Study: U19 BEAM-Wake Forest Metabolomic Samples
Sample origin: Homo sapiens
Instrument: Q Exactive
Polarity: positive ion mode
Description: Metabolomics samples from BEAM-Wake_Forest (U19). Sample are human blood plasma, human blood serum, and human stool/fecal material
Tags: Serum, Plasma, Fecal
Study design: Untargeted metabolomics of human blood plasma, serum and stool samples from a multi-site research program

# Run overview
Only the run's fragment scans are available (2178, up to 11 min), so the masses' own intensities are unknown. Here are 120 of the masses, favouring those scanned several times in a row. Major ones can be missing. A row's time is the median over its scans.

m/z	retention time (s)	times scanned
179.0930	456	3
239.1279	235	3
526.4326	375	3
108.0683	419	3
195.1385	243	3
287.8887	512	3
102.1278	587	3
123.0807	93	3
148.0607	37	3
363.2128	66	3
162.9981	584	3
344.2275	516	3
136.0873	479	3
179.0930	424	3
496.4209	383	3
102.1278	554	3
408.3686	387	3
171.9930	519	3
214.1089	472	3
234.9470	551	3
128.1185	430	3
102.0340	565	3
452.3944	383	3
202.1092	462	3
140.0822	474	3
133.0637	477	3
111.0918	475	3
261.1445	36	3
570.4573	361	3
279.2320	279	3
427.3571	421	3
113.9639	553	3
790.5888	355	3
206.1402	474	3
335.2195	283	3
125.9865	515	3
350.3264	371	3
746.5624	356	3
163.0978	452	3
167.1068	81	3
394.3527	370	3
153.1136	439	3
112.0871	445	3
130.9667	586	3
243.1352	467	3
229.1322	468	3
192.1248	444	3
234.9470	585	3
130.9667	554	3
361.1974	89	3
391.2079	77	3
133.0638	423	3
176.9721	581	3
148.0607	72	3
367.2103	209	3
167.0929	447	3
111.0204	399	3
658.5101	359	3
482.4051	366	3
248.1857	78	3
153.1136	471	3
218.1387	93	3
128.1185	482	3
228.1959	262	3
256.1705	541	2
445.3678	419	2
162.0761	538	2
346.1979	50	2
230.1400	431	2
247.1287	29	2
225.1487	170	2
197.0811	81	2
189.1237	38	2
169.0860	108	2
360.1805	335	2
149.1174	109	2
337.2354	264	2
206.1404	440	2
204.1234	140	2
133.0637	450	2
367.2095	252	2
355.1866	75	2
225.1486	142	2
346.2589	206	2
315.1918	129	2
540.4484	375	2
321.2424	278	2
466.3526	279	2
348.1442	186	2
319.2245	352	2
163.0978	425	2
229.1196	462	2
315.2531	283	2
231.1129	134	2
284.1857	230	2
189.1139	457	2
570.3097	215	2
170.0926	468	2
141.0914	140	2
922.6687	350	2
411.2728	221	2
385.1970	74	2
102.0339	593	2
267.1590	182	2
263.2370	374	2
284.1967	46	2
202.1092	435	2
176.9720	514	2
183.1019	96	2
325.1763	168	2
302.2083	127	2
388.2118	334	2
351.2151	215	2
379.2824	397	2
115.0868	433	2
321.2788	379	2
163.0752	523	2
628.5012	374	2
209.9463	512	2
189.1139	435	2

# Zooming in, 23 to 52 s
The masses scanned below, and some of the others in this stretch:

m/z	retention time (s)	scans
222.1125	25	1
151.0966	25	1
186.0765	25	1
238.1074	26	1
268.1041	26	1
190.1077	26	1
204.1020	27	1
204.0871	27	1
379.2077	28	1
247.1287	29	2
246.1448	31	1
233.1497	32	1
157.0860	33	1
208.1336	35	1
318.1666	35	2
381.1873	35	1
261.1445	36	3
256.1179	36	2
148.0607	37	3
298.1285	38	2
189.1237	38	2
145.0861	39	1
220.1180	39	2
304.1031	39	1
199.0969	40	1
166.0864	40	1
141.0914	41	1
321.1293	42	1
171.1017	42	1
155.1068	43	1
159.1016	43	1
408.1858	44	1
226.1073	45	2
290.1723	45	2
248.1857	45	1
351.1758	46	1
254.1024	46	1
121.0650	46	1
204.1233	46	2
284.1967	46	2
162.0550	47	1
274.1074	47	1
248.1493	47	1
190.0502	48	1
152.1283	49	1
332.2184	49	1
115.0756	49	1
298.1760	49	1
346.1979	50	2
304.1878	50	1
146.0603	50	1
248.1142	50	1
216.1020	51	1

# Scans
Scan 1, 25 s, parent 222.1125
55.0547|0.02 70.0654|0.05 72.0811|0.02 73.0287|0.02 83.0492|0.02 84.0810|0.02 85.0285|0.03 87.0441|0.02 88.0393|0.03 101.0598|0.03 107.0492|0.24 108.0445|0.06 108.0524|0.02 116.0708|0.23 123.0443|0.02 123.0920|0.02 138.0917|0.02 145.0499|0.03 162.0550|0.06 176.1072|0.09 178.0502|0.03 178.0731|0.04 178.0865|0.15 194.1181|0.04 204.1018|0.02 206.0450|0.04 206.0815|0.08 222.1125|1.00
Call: C12H16NO3+; most likely C12H15NO3 as [M+H]+. No structure assigned.
Peak formulas, by exact mass:
  m/z 55.0547 C4H7+
  m/z 70.0654 C4H8N+
  m/z 72.0811 C4H10N+
  m/z 73.0287 C3H5O2+
  m/z 83.0492 C5H7O+
  m/z 84.0810 C5H10N+
  m/z 85.0285 C4H5O2+
  m/z 87.0441 C4H7O2+
  m/z 88.0393 C3H6NO2+
  m/z 101.0598 C5H9O2+
  m/z 107.0492 C7H7O+
  m/z 108.0445 C6H6NO+
  m/z 116.0708 C5H10NO2+
  m/z 123.0443 C7H7O2+ (loss of C5H9NO)
  m/z 138.0917 C8H12NO+ (loss of C4H4O2)
  m/z 162.0550 C9H8NO2+ (loss of C3H8O)
  m/z 176.1072 C11H14NO+ (loss of CH2O2)
  m/z 178.0502 C9H8NO3+ (loss of C3H8)
  m/z 178.0865 C10H12NO2+ (loss of C2H4O)
  m/z 194.1181 C11H16NO2+ (loss of CO)
  m/z 204.1018 C12H14NO2+ (loss of H2O)
  m/z 206.0815 C11H12NO3+ (loss of CH4)
  m/z 222.1125 C12H16NO3+ precursor

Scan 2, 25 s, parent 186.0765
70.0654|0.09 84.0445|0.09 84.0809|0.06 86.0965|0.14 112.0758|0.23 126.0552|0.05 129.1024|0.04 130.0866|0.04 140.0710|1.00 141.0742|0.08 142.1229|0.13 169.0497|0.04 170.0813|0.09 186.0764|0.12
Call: Ion formula C8H12NO4+; adduct and structure open.
Chance of each structure for C8H11NO4 [M+H]+:
  1-(2-oxopropanoyl)pyrrolidine-2-carboxylic acid, CC(=O)C(=O)N1CCCC1C(=O)O, p=23%
  something else, p=77%
Peak formulas, by exact mass:
  m/z 70.0654 C4H8N+
  m/z 84.0445 C4H6NO+
  m/z 84.0809 C5H10N+
  m/z 86.0965 C5H12N+ (loss of C3O4)
  m/z 112.0758 C6H10NO+ (loss of C2H2O3)
  m/z 126.0552 C6H8NO2+ (loss of C2H4O2)
  m/z 130.0866 C6H12NO2+ (loss of C2O2)
  m/z 140.0710 C7H10NO2+ (loss of CH2O2)
  m/z 169.0497 C8H9O4+ (loss of NH3)
  m/z 186.0764 C8H12NO4+ precursor

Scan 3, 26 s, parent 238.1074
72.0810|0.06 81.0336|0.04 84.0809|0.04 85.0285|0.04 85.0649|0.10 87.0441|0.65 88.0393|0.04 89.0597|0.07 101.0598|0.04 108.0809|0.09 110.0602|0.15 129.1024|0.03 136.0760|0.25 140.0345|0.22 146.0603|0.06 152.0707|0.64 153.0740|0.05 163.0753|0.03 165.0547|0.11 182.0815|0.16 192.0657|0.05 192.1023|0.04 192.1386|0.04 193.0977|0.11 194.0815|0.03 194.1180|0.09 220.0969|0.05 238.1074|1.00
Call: C12H16NO4+; most likely C12H15NO4 as [M+H]+. No structure assigned.
Peak formulas, by exact mass:
  m/z 72.0810 C4H10N+
  m/z 81.0336 C5H5O+
  m/z 84.0809 C5H10N+
  m/z 85.0285 C4H5O2+
  m/z 85.0649 C5H9O+
  m/z 87.0441 C4H7O2+
  m/z 88.0393 C3H6NO2+
  m/z 89.0597 C4H9O2+
  m/z 101.0598 C5H9O2+
  m/z 108.0809 C7H10N+
  m/z 110.0602 C6H8NO+
  m/z 136.0760 C8H10NO+
  m/z 140.0345 C6H6NO3+ (loss of C6H10O)
  m/z 146.0603 C9H8NO+ (loss of C3H8O3)
  m/z 152.0707 C8H10NO2+ (loss of C4H6O2)
  m/z 163.0753 C10H11O2+ (loss of C2H5NO2)
  m/z 165.0547 C9H9O3+ (loss of C3H7NO)
  m/z 182.0815 C9H12NO3+ (loss of C3H4O)
  m/z 192.0657 C10H10NO3+ (loss of C2H6O)
  m/z 192.1023 C11H14NO2+ (loss of CH2O2)
  m/z 194.0815 C10H12NO3+ (loss of C2H4O)
  m/z 194.1180 C11H16NO2+ (loss of CO2)
  m/z 220.0969 C12H14NO3+ (loss of H2O)
  m/z 238.1074 C12H16NO4+ precursor

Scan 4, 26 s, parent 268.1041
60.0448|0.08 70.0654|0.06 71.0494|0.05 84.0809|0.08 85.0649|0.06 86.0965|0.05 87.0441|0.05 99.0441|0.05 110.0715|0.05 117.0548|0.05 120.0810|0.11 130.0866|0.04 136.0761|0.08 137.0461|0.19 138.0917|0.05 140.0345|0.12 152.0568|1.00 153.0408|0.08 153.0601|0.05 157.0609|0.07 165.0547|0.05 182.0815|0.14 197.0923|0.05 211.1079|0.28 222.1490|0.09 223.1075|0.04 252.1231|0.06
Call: C10H14N5O4+; most likely C10H13N5O4 as [M+H]+. No structure assigned. Likely class: Purine nucleosides.
Chance of each structure for C10H13N5O4 [M+H]+:
  2'-Deoxyguanosine, N=c1nc(O)c2ncn(C3CC(O)C(CO)O3)c2[nH]1, p=21%
  O=c1[nH]c(NC2CC(O)C(CO)O2)nc2nc[nH]c12, p=6%
  something else, p=73%
Peak formulas, by exact mass:
  m/z 60.0448 C2H6NO+
  m/z 70.0654 C4H8N+
  m/z 71.0494 C4H7O+
  m/z 84.0809 C5H10N+
  m/z 85.0649 C5H9O+
  m/z 87.0441 C4H7O2+
  m/z 99.0441 C5H7O2+
  m/z 110.0715 C5H8N3+
  m/z 117.0548 C5H9O3+
  m/z 120.0810 C8H10N+
  m/z 130.0866 C6H12NO2+
  m/z 136.0761 C8H10NO+
  m/z 137.0461 C5H5N4O+
  m/z 138.0917 C8H12NO+
  m/z 140.0345 C6H6NO3+
  m/z 152.0568 C5H6N5O+
  m/z 153.0408 C5H5N4O2+
  m/z 157.0609 C6H9N2O3+
  m/z 197.0923 C9H13N2O3+ (loss of CHN3O)

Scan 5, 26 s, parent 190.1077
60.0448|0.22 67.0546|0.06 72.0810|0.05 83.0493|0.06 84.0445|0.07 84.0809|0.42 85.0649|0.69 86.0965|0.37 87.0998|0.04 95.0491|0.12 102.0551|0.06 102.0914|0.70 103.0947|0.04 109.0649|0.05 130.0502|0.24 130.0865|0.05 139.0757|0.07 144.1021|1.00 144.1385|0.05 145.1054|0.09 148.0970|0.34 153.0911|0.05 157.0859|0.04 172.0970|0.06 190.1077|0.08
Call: Ion formula C8H16NO4+; adduct and structure open. Likely class: Carboxylic acids and derivatives.
Peak formulas, by exact mass:
  m/z 60.0448 C2H6NO+
  m/z 67.0546 C5H7+
  m/z 72.0810 C4H10N+
  m/z 83.0493 C5H7O+
  m/z 84.0445 C4H6NO+
  m/z 84.0809 C5H10N+
  m/z 85.0649 C5H9O+
  m/z 86.0965 C5H12N+
  m/z 95.0491 C6H7O+
  m/z 102.0551 C4H8NO2+ (loss of C4H8O2)
  m/z 102.0914 C5H12NO+ (loss of C3H4O3)
  m/z 109.0649 C7H9O+
  m/z 130.0502 C5H8NO3+ (loss of C3H8O)
  m/z 130.0865 C6H12NO2+ (loss of C2H4O2)
  m/z 144.1021 C7H14NO2+ (loss of CH2O2)
  m/z 148.0970 C6H14NO3+ (loss of C2H2O)
  m/z 172.0970 C8H14NO3+ (loss of H2O)
  m/z 190.1077 C8H16NO4+ precursor

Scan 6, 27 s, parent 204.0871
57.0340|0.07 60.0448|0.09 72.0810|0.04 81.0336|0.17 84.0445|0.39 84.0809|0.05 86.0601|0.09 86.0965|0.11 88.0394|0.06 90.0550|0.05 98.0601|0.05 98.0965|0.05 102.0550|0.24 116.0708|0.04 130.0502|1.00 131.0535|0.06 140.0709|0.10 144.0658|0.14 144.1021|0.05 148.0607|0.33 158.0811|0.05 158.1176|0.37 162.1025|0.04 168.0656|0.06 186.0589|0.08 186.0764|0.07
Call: Tentatively 2-(propanoylamino)pentanedioic acid, CCC(=O)NC(CCC(=O)O)C(=O)O or a related isomer (C8H13NO5, [M+H]+). Likely class: Carboxylic acids and derivatives.
Chance of each structure for C8H13NO5 [M+H]+:
  2-(propanoylamino)pentanedioic acid, CCC(=O)NC(CCC(=O)O)C(=O)O, p=42%
  something else, p=58%
Peak formulas, by exact mass:
  m/z 57.0340 C3H5O+
  m/z 60.0448 C2H6NO+
  m/z 72.0810 C4H10N+
  m/z 81.0336 C5H5O+
  m/z 84.0445 C4H6NO+
  m/z 84.0809 C5H10N+
  m/z 86.0601 C4H8NO+
  m/z 86.0965 C5H12N+
  m/z 88.0394 C3H6NO2+
  m/z 90.0550 C3H8NO2+
  m/z 98.0601 C5H8NO+
  m/z 98.0965 C6H12N+
  m/z 102.0550 C4H8NO2+
  m/z 116.0708 C5H10NO2+ (loss of C3H4O3)
  m/z 130.0502 C5H8NO3+ (loss of C3H6O2)
  m/z 140.0709 C7H10NO2+ (loss of CH2O2 + H2O)
  m/z 144.0658 C6H10NO3+ (loss of C2H4O2)
  m/z 148.0607 C5H10NO4+ (loss of C3H4O)
  m/z 158.0811 C7H12NO3+ (loss of CH2O2)
  m/z 168.0656 C8H10NO3+ (loss of 2 H2O)
  m/z 186.0764 C8H12NO4+ (loss of H2O)

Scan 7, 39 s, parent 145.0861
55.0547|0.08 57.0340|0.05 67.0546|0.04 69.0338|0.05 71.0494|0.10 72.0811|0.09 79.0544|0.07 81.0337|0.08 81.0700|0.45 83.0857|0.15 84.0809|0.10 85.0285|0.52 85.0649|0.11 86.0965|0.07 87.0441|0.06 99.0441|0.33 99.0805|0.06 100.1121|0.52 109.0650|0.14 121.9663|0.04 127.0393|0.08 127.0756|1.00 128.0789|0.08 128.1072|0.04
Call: C7H13O3+; most likely C7H12O3 as [M+H]+. No structure assigned.
Chance of each structure for C7H12O3 [M+H]+:
  3-(oxolan-2-yl)propanoic acid, O=C(O)CCC1CCCO1, p=6%
  5-(2-hydroxypropyl)oxolan-2-one, CC(O)CC1CCC(=O)O1, p=4%
  something else, p=90%
Peak formulas, by exact mass:
  m/z 55.0547 C4H7+ (loss of C3H6O3)
  m/z 57.0340 C3H5O+ (loss of C4H8O2)
  m/z 67.0546 C5H7+ (loss of C2H6O3)
  m/z 69.0338 C4H5O+ (loss of C3H8O2)
  m/z 71.0494 C4H7O+ (loss of C3H6O2)
  m/z 79.0544 C6H7+
  m/z 81.0337 C5H5O+
  m/z 81.0700 C6H9+ (loss of CH2O2 + H2O)
  m/z 83.0857 C6H11+ (loss of CH2O3)
  m/z 85.0285 C4H5O2+ (loss of C3H8O)
  m/z 85.0649 C5H9O+ (loss of C2H4O2)
  m/z 87.0441 C4H7O2+ (loss of C3H6O)
  m/z 99.0441 C5H7O2+ (loss of C2H6O)
  m/z 99.0805 C6H11O+ (loss of CH2O2)
  m/z 109.0650 C7H9O+ (loss of 2 H2O)
  m/z 127.0756 C7H11O2+ (loss of H2O)

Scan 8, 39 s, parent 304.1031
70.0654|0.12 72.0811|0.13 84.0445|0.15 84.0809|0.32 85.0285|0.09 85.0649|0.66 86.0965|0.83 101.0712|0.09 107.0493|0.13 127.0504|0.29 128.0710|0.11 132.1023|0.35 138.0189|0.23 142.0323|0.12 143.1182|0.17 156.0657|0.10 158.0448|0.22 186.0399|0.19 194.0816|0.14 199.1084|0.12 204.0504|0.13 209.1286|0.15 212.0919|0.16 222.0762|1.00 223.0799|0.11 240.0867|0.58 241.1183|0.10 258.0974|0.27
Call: Tentative composition C12H18NO8+. Likely class: Carboxylic acids and derivatives.
Peak formulas, by exact mass:
  m/z 70.0654 C4H8N+
  m/z 72.0811 C4H10N+
  m/z 84.0445 C4H6NO+
  m/z 84.0809 C5H10N+
  m/z 85.0285 C4H5O2+
  m/z 85.0649 C5H9O+
  m/z 86.0965 C5H12N+
  m/z 107.0493 C7H7O+
  m/z 128.0710 C6H10NO2+
  m/z 132.1023 C6H14NO2+
  m/z 138.0189 C6H4NO3+
  m/z 156.0657 C7H10NO3+
  m/z 158.0448 C6H8NO4+
  m/z 186.0399 C7H8NO5+
  m/z 194.0816 C10H12NO3+
  m/z 204.0504 C7H10NO6+
  m/z 212.0919 C10H14NO4+ (loss of C2H4O4)
  m/z 222.0762 C11H12NO4+
  m/z 240.0867 C11H14NO5+ (loss of CH2O2 + H2O)
  m/z 258.0974 C11H16NO6+ (loss of CH2O2)

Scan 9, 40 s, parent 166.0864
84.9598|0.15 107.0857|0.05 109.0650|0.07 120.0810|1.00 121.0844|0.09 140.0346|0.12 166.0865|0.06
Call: [M+H]+ of C9H11NO2. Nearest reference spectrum Phenylalanine, NC(Cc1ccccc1)C(=O)O; the fit is partial, so an isomer is as likely. (Organic acids and derivatives / Carboxylic acids and derivatives).
Peak formulas, by exact mass:
  m/z 120.0810 C8H10N+ (loss of CH2O2)
  m/z 166.0865 C9H12NO2+ precursor

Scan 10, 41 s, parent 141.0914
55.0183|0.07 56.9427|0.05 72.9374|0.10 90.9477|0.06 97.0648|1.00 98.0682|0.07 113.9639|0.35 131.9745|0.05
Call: Ion formula C8H13O2+; adduct and structure open.
Chance of each structure for C8H12O2 [M+H]+:
  ethenyl hex-2-enoate, C=COC(=O)C=CCCC, p=23%
  6-ethenoxyhex-1-en-3-one, C=COCCCC(=O)C=C, p=7%
  CCCC=CC(=O)CC=O (in silico), p=5%
  5-oxooct-6-enal, CC=CC(=O)CCCC=O, p=4%
  ethenyl 4-methylpent-2-enoate, C=COC(=O)C=CC(C)C, p=4%
  something else, p=57%
Peak formulas, by exact mass:
  m/z 55.0183 C3H3O+ (loss of C5H10O)
  m/z 97.0648 C6H9O+ (loss of C2H4O)

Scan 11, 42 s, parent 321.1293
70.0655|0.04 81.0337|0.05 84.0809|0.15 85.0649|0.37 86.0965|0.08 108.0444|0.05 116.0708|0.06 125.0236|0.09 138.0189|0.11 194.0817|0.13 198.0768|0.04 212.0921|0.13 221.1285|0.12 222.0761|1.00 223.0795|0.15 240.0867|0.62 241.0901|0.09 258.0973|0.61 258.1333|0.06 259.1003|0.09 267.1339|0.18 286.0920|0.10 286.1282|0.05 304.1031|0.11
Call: C12H21N2O8+; most likely C12H17NO8 as [M+NH4]+. No structure assigned. Likely class: Carboxylic acids and derivatives.
Peak formulas, by exact mass:
  m/z 70.0655 C4H8N+
  m/z 81.0337 C5H5O+
  m/z 84.0809 C5H10N+
  m/z 85.0649 C5H9O+
  m/z 86.0965 C5H12N+
  m/z 108.0444 C6H6NO+
  m/z 116.0708 C5H10NO2+
  m/z 125.0236 C6H5O3+
  m/z 138.0189 C6H4NO3+
  m/z 194.0817 C10H12NO3+
  m/z 198.0768 C9H12NO4+
  m/z 212.0921 C10H14NO4+
  m/z 222.0761 C11H12NO4+
  m/z 240.0867 C11H14NO5+
  m/z 258.0973 C11H16NO6+ (loss of CH5NO2)
  m/z 286.0920 C12H16NO7+ (loss of H2O + NH3)
  m/z 304.1031 C12H18NO8+ (loss of NH3)

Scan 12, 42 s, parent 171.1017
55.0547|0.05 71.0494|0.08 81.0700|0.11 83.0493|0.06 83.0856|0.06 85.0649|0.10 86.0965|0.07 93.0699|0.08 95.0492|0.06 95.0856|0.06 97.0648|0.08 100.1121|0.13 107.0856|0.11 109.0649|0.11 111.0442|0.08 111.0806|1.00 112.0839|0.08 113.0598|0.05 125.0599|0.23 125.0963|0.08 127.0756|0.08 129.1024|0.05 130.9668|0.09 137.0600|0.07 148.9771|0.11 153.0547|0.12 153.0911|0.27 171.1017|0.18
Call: C9H15O3+; most likely C9H14O3 as [M+H]+. No structure assigned.
Peak formulas, by exact mass:
  m/z 55.0547 C4H7+
  m/z 71.0494 C4H7O+
  m/z 81.0700 C6H9+ (loss of C3H6O3)
  m/z 83.0493 C5H7O+ (loss of C4H8O2)
  m/z 83.0856 C6H11+ (loss of C3H4O3)
  m/z 85.0649 C5H9O+ (loss of C4H6O2)
  m/z 93.0699 C7H9+ (loss of C2H6O3)
  m/z 95.0492 C6H7O+ (loss of C3H8O2)
  m/z 95.0856 C7H11+ (loss of C2H4O3)
  m/z 97.0648 C6H9O+ (loss of C3H6O2)
  m/z 107.0856 C8H11+ (loss of CH2O2 + H2O)
  m/z 109.0649 C7H9O+ (loss of C2H6O2)
  m/z 111.0442 C6H7O2+ (loss of C3H8O)
  m/z 111.0806 C7H11O+ (loss of C2H4O2)
  m/z 113.0598 C6H9O2+ (loss of C3H6O)
  m/z 125.0599 C7H9O2+ (loss of C2H6O)
  m/z 125.0963 C8H13O+ (loss of CH2O2)
  m/z 127.0756 C7H11O2+ (loss of C2H4O)
  m/z 137.0600 C8H9O2+
  m/z 153.0911 C9H13O2+ (loss of H2O)
  m/z 171.1017 C9H15O3+ precursor

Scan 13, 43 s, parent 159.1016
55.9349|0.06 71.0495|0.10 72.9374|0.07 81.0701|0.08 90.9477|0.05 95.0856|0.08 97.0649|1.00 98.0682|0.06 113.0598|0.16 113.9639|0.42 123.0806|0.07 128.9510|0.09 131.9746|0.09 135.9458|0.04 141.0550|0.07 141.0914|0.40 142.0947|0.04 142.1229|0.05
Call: C8H15O3+; most likely C8H14O3 as [M+H]+. No structure assigned.
Peak formulas, by exact mass:
  m/z 71.0495 C4H7O+ (loss of C4H8O2)
  m/z 81.0701 C6H9+ (loss of C2H6O3)
  m/z 95.0856 C7H11+ (loss of CH2O2 + H2O)
  m/z 97.0649 C6H9O+ (loss of C2H6O2)
  m/z 113.0598 C6H9O2+ (loss of C2H6O)
  m/z 123.0806 C8H11O+ (loss of 2 H2O)
  m/z 141.0914 C8H13O2+ (loss of H2O)

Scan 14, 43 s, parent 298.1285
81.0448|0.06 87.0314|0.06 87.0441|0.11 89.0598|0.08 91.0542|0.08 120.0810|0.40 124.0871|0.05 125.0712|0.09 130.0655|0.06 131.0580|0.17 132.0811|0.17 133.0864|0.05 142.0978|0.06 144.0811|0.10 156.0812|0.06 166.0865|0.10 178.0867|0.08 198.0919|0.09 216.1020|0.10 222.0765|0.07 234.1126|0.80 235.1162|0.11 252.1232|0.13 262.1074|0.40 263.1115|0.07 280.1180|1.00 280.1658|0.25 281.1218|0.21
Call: C14H20NO6+; most likely C14H19NO6 as [M+H]+. No structure assigned. Likely class: Carboxylic acids and derivatives.
Chance of each structure for C14H19NO6 [M+H]+:
  O=C(O)C(Cc1ccccc1)NCC1(O)OCC(O)C1O, p=24%
  O=C(O)C(Cc1ccccc1)NCC(=O)C(O)C(O)CO, p=19%
  something else, p=57%
Peak formulas, by exact mass:
  m/z 87.0441 C4H7O2+
  m/z 89.0598 C4H9O2+
  m/z 91.0542 C7H7+
  m/z 120.0810 C8H10N+
  m/z 130.0655 C9H8N+
  m/z 132.0811 C9H10N+
  m/z 144.0811 C10H10N+
  m/z 156.0812 C11H10N+
  m/z 166.0865 C9H12NO2+
  m/z 178.0867 C10H12NO2+
  m/z 198.0919 C13H12NO+
  m/z 216.1020 C13H14NO2+
  m/z 222.0765 C11H12NO4+ (loss of C3H8O2)
  m/z 234.1126 C13H16NO3+ (loss of CH2O2 + H2O)
  m/z 252.1232 C13H18NO4+ (loss of CH2O2)
  m/z 262.1074 C14H16NO4+ (loss of 2 H2O)
  m/z 280.1180 C14H18NO5+ (loss of H2O)

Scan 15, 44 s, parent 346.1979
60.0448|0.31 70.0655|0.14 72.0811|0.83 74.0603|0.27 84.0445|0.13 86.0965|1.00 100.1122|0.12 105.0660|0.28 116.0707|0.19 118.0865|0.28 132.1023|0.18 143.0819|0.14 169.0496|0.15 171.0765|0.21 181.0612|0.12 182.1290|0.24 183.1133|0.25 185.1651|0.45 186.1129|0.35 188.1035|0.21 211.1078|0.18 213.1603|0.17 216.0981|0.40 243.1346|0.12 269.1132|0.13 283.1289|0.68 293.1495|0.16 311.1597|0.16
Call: Tentative composition C15H28N3O6+.
Chance of each structure for C15H27N3O6 [M+H]+:
  Ile-Val-Asp, CCC(C)C(N)C(=O)NC(C(=O)NC(CC(=O)O)C(=O)O)C(C)C, p=7%
  Leu-Asp-Val, CC(C)CC(N)C(=O)NC(CC(=O)O)C(=O)NC(C(=O)O)C(C)C, p=6%
  Leu-Val-Asp, CC(C)CC(N)C(=O)NC(C(=O)NC(CC(=O)O)C(=O)O)C(C)C, p=5%
  Asp-Ile-Val, CCC(C)C(NC(=O)C(N)CC(=O)O)C(=O)NC(C(=O)O)C(C)C, p=3%
  something else, p=79%
Peak formulas, by exact mass:
  m/z 60.0448 C2H6NO+
  m/z 70.0655 C4H8N+
  m/z 72.0811 C4H10N+
  m/z 74.0603 C3H8NO+
  m/z 84.0445 C4H6NO+
  m/z 86.0965 C5H12N+
  m/z 100.1122 C6H14N+
  m/z 105.0660 C3H9N2O2+
  m/z 116.0707 C5H10NO2+
  m/z 118.0865 C5H12NO2+
  m/z 132.1023 C6H14NO2+
  m/z 143.0819 C6H11N2O2+
  m/z 169.0496 C8H9O4+
  m/z 171.0765 C7H11N2O3+
  m/z 181.0612 C8H9N2O3+
  m/z 182.1290 C9H16N3O+
  m/z 183.1133 C9H15N2O2+
  m/z 185.1651 C10H21N2O+
  m/z 186.1129 C9H16NO3+
  m/z 188.1035 C7H14N3O3+
  m/z 211.1078 C10H15N2O3+
  m/z 213.1603 C11H21N2O2+
  m/z 216.0981 C8H14N3O4+
  m/z 243.1346 C11H19N2O4+
  m/z 269.1132 C12H17N2O5+
  m/z 283.1289 C13H19N2O5+
  m/z 293.1495 C15H21N2O4+ (loss of 2 H2O + NH3)
  m/z 311.1597 C15H23N2O5+ (loss of H2O + NH3)

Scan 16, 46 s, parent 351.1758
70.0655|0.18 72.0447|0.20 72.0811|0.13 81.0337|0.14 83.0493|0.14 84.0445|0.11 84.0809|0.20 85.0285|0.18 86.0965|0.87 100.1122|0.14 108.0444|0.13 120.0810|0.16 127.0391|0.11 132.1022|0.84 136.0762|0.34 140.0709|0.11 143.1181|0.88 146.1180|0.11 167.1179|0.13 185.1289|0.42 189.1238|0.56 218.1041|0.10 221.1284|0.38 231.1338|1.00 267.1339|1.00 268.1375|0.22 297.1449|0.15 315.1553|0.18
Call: C14H27N2O8+; most likely C14H26N2O8 as [M+H]+. No structure assigned. Likely class: Carboxylic acids and derivatives.
Peak formulas, by exact mass:
  m/z 70.0655 C4H8N+
  m/z 72.0447 C3H6NO+
  m/z 72.0811 C4H10N+
  m/z 81.0337 C5H5O+
  m/z 83.0493 C5H7O+
  m/z 84.0445 C4H6NO+
  m/z 84.0809 C5H10N+
  m/z 85.0285 C4H5O2+
  m/z 86.0965 C5H12N+
  m/z 100.1122 C6H14N+
  m/z 108.0444 C6H6NO+
  m/z 120.0810 C8H10N+
  m/z 127.0391 C6H7O3+
  m/z 132.1022 C6H14NO2+
  m/z 136.0762 C8H10NO+
  m/z 140.0709 C7H10NO2+
  m/z 143.1181 C7H15N2O+
  m/z 146.1180 C7H16NO2+
  m/z 167.1179 C9H15N2O+
  m/z 185.1289 C9H17N2O2+
  m/z 189.1238 C8H17N2O3+
  m/z 221.1284 C12H17N2O2+
  m/z 231.1338 C10H19N2O4+
  m/z 267.1339 C13H19N2O4+
  m/z 297.1449 C14H21N2O5+ (loss of 3 H2O)
  m/z 315.1553 C14H23N2O6+ (loss of 2 H2O)

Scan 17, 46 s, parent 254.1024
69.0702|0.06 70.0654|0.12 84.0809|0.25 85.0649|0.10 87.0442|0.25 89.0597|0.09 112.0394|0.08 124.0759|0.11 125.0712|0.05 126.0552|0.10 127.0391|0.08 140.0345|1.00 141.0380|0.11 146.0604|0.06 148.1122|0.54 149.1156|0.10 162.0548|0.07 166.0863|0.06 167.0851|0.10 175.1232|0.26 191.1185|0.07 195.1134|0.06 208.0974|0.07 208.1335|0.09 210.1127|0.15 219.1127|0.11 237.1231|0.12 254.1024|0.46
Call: C12H16NO5+; most likely C12H15NO5 as [M+H]+. No structure assigned.
Peak formulas, by exact mass:
  m/z 69.0702 C5H9+
  m/z 70.0654 C4H8N+
  m/z 84.0809 C5H10N+
  m/z 85.0649 C5H9O+
  m/z 87.0442 C4H7O2+
  m/z 89.0597 C4H9O2+
  m/z 112.0394 C5H6NO2+
  m/z 124.0759 C7H10NO+
  m/z 126.0552 C6H8NO2+
  m/z 127.0391 C6H7O3+
  m/z 140.0345 C6H6NO3+
  m/z 146.0604 C9H8NO+
  m/z 148.1122 C10H14N+
  m/z 162.0548 C9H8NO2+ (loss of C3H8O3)
  m/z 166.0863 C9H12NO2+ (loss of C3H4O3)
  m/z 208.0974 C11H14NO3+ (loss of CH2O2)
  m/z 210.1127 C11H16NO3+ (loss of CO2)
  m/z 254.1024 C12H16NO5+ precursor

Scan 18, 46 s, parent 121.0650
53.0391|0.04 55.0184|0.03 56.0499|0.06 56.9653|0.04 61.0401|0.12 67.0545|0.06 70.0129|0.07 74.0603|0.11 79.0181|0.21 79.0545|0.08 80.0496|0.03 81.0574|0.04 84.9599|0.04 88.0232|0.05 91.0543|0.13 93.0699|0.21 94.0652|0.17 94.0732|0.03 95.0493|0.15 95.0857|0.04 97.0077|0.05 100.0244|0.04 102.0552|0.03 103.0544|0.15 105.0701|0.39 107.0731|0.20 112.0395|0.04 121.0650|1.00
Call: Ion formula C8H9O+; adduct and structure open.

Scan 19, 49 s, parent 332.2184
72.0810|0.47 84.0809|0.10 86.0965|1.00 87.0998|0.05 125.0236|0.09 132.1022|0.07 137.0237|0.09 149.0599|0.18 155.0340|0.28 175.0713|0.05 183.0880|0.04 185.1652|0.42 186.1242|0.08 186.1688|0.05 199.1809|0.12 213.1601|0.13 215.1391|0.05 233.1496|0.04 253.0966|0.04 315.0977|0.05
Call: C15H30N3O5+; most likely C15H29N3O5 as [M+H]+. No structure assigned.
Chance of each structure for C15H29N3O5 [M+H]+:
  Val-Ile-Thr, CCC(C)C(NC(=O)C(N)C(C)C)C(=O)NC(C(=O)O)C(C)O, p=5%
  Val-Leu-Thr, CC(C)CC(NC(=O)C(N)C(C)C)C(=O)NC(C(=O)O)C(C)O, p=5%
  something else, p=90%
Peak formulas, by exact mass:
  m/z 72.0810 C4H10N+
  m/z 84.0809 C5H10N+
  m/z 86.0965 C5H12N+
  m/z 125.0236 C6H5O3+
  m/z 132.1022 C6H14NO2+
  m/z 137.0237 C7H5O3+
  m/z 149.0599 C9H9O2+
  m/z 155.0340 C7H7O4+
  m/z 175.0713 C6H11N2O4+
  m/z 185.1652 C10H21N2O+
  m/z 186.1242 C8H16N3O2+
  m/z 199.1809 C11H23N2O+
  m/z 213.1601 C11H21N2O2+
  m/z 215.1391 C10H19N2O3+
  m/z 233.1496 C10H21N2O4+ (loss of C5H9NO)

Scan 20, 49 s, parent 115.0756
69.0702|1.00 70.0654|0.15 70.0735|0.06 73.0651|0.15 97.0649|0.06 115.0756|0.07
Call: Neutral formula C6H10O2 ([M+H]+); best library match Gamma-Caprolactone, SMILES CCC1CCC(=O)O1. Belongs to Organoheterocyclic compounds / Lactones.
Peak formulas, by exact mass:
  m/z 69.0702 C5H9+ (loss of CH2O2)
  m/z 73.0651 C4H9O+ (loss of C2H2O)
  m/z 97.0649 C6H9O+ (loss of H2O)
  m/z 115.0756 C6H11O2+ precursor

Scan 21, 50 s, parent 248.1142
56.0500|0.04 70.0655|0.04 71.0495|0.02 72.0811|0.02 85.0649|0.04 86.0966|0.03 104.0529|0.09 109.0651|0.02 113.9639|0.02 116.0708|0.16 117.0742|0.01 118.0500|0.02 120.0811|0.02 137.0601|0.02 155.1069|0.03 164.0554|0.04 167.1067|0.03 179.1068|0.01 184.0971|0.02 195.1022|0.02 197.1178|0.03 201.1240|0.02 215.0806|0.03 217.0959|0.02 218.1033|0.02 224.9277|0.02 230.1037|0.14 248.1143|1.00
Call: Tentative composition C10H19N2O3S+. What was isolated is the M+1 isotope of that ion.

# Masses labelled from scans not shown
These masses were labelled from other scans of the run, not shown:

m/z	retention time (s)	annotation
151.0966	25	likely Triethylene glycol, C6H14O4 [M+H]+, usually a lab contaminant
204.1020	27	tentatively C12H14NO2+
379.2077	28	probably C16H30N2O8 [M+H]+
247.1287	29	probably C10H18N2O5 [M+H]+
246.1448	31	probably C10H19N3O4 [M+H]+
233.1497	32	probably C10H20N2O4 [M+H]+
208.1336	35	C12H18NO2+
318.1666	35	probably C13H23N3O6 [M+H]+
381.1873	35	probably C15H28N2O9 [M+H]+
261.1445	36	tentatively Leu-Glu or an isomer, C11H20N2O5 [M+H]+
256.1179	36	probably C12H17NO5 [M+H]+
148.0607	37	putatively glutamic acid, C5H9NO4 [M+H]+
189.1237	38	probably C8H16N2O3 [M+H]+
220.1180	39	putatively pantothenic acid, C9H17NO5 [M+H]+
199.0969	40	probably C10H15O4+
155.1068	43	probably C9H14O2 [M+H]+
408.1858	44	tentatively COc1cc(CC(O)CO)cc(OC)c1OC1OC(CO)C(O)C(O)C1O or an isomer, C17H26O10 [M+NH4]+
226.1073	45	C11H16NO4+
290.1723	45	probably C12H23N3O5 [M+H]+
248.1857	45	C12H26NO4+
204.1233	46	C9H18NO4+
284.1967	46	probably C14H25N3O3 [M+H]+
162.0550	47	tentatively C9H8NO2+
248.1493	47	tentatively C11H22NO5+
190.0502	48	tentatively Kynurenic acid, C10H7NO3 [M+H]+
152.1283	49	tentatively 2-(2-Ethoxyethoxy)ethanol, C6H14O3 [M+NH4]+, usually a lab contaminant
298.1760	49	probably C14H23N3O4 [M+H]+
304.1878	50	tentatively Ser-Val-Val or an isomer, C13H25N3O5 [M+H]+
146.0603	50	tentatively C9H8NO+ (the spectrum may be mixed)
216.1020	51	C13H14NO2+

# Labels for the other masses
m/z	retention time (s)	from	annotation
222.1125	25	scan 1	probably C12H15NO3 [M+H]+
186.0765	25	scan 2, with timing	probably [M+H-H2O]+ of the molecule that gives 204.0871 (tentatively 2-(propanoylamino)pentanedioic acid or an isomer)
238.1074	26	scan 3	probably C12H15NO4 [M+H]+
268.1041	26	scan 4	probably C10H13N5O4 [M+H]+
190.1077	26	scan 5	C8H16NO4+
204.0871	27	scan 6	tentatively 2-(propanoylamino)pentanedioic acid or an isomer, C8H13NO5 [M+H]+
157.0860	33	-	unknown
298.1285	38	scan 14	probably C14H19NO6 [M+H]+
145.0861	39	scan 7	probably C7H12O3 [M+H]+
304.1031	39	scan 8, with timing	probably [M+H]+ of the molecule that gives 321.1293 (C12H17NO8)
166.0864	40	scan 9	tentatively Phenylalanine or an isomer, C9H11NO2 [M+H]+
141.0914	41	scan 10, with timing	probably [M+H-H2O]+ of the molecule that gives 159.1016 (C8H14O3)
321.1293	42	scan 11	probably C12H17NO8 [M+NH4]+
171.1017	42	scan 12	probably C9H14O3 [M+H]+
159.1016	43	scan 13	probably C8H14O3 [M+H]+
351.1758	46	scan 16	probably C14H26N2O8 [M+H]+
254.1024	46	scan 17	probably C12H15NO5 [M+H]+
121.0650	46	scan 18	probably C8H9O+
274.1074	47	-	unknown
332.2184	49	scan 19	probably C15H29N3O5 [M+H]+
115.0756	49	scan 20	putatively Gamma-Caprolactone, C6H10O2 [M+H]+
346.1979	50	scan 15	tentatively C15H28N3O6+
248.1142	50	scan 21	perhaps an isotope peak of C10H19N2O3S+

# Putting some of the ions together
- At 27 s, 2 masses probably come from one molecule, tentatively 2-(propanoylamino)pentanedioic acid or an isomer (C8H13NO5): 204.0871 [M+H]+ and 186.0765 [M+H-H2O]+.
- At 42 s, 2 masses probably come from one molecule, C12H17NO8: 321.1293 [M+NH4]+ and 304.1031 [M+H]+.
- At 43 s, 2 masses probably come from one molecule, C8H14O3: 159.1016 [M+H]+ and 141.0914 [M+H-H2O]+.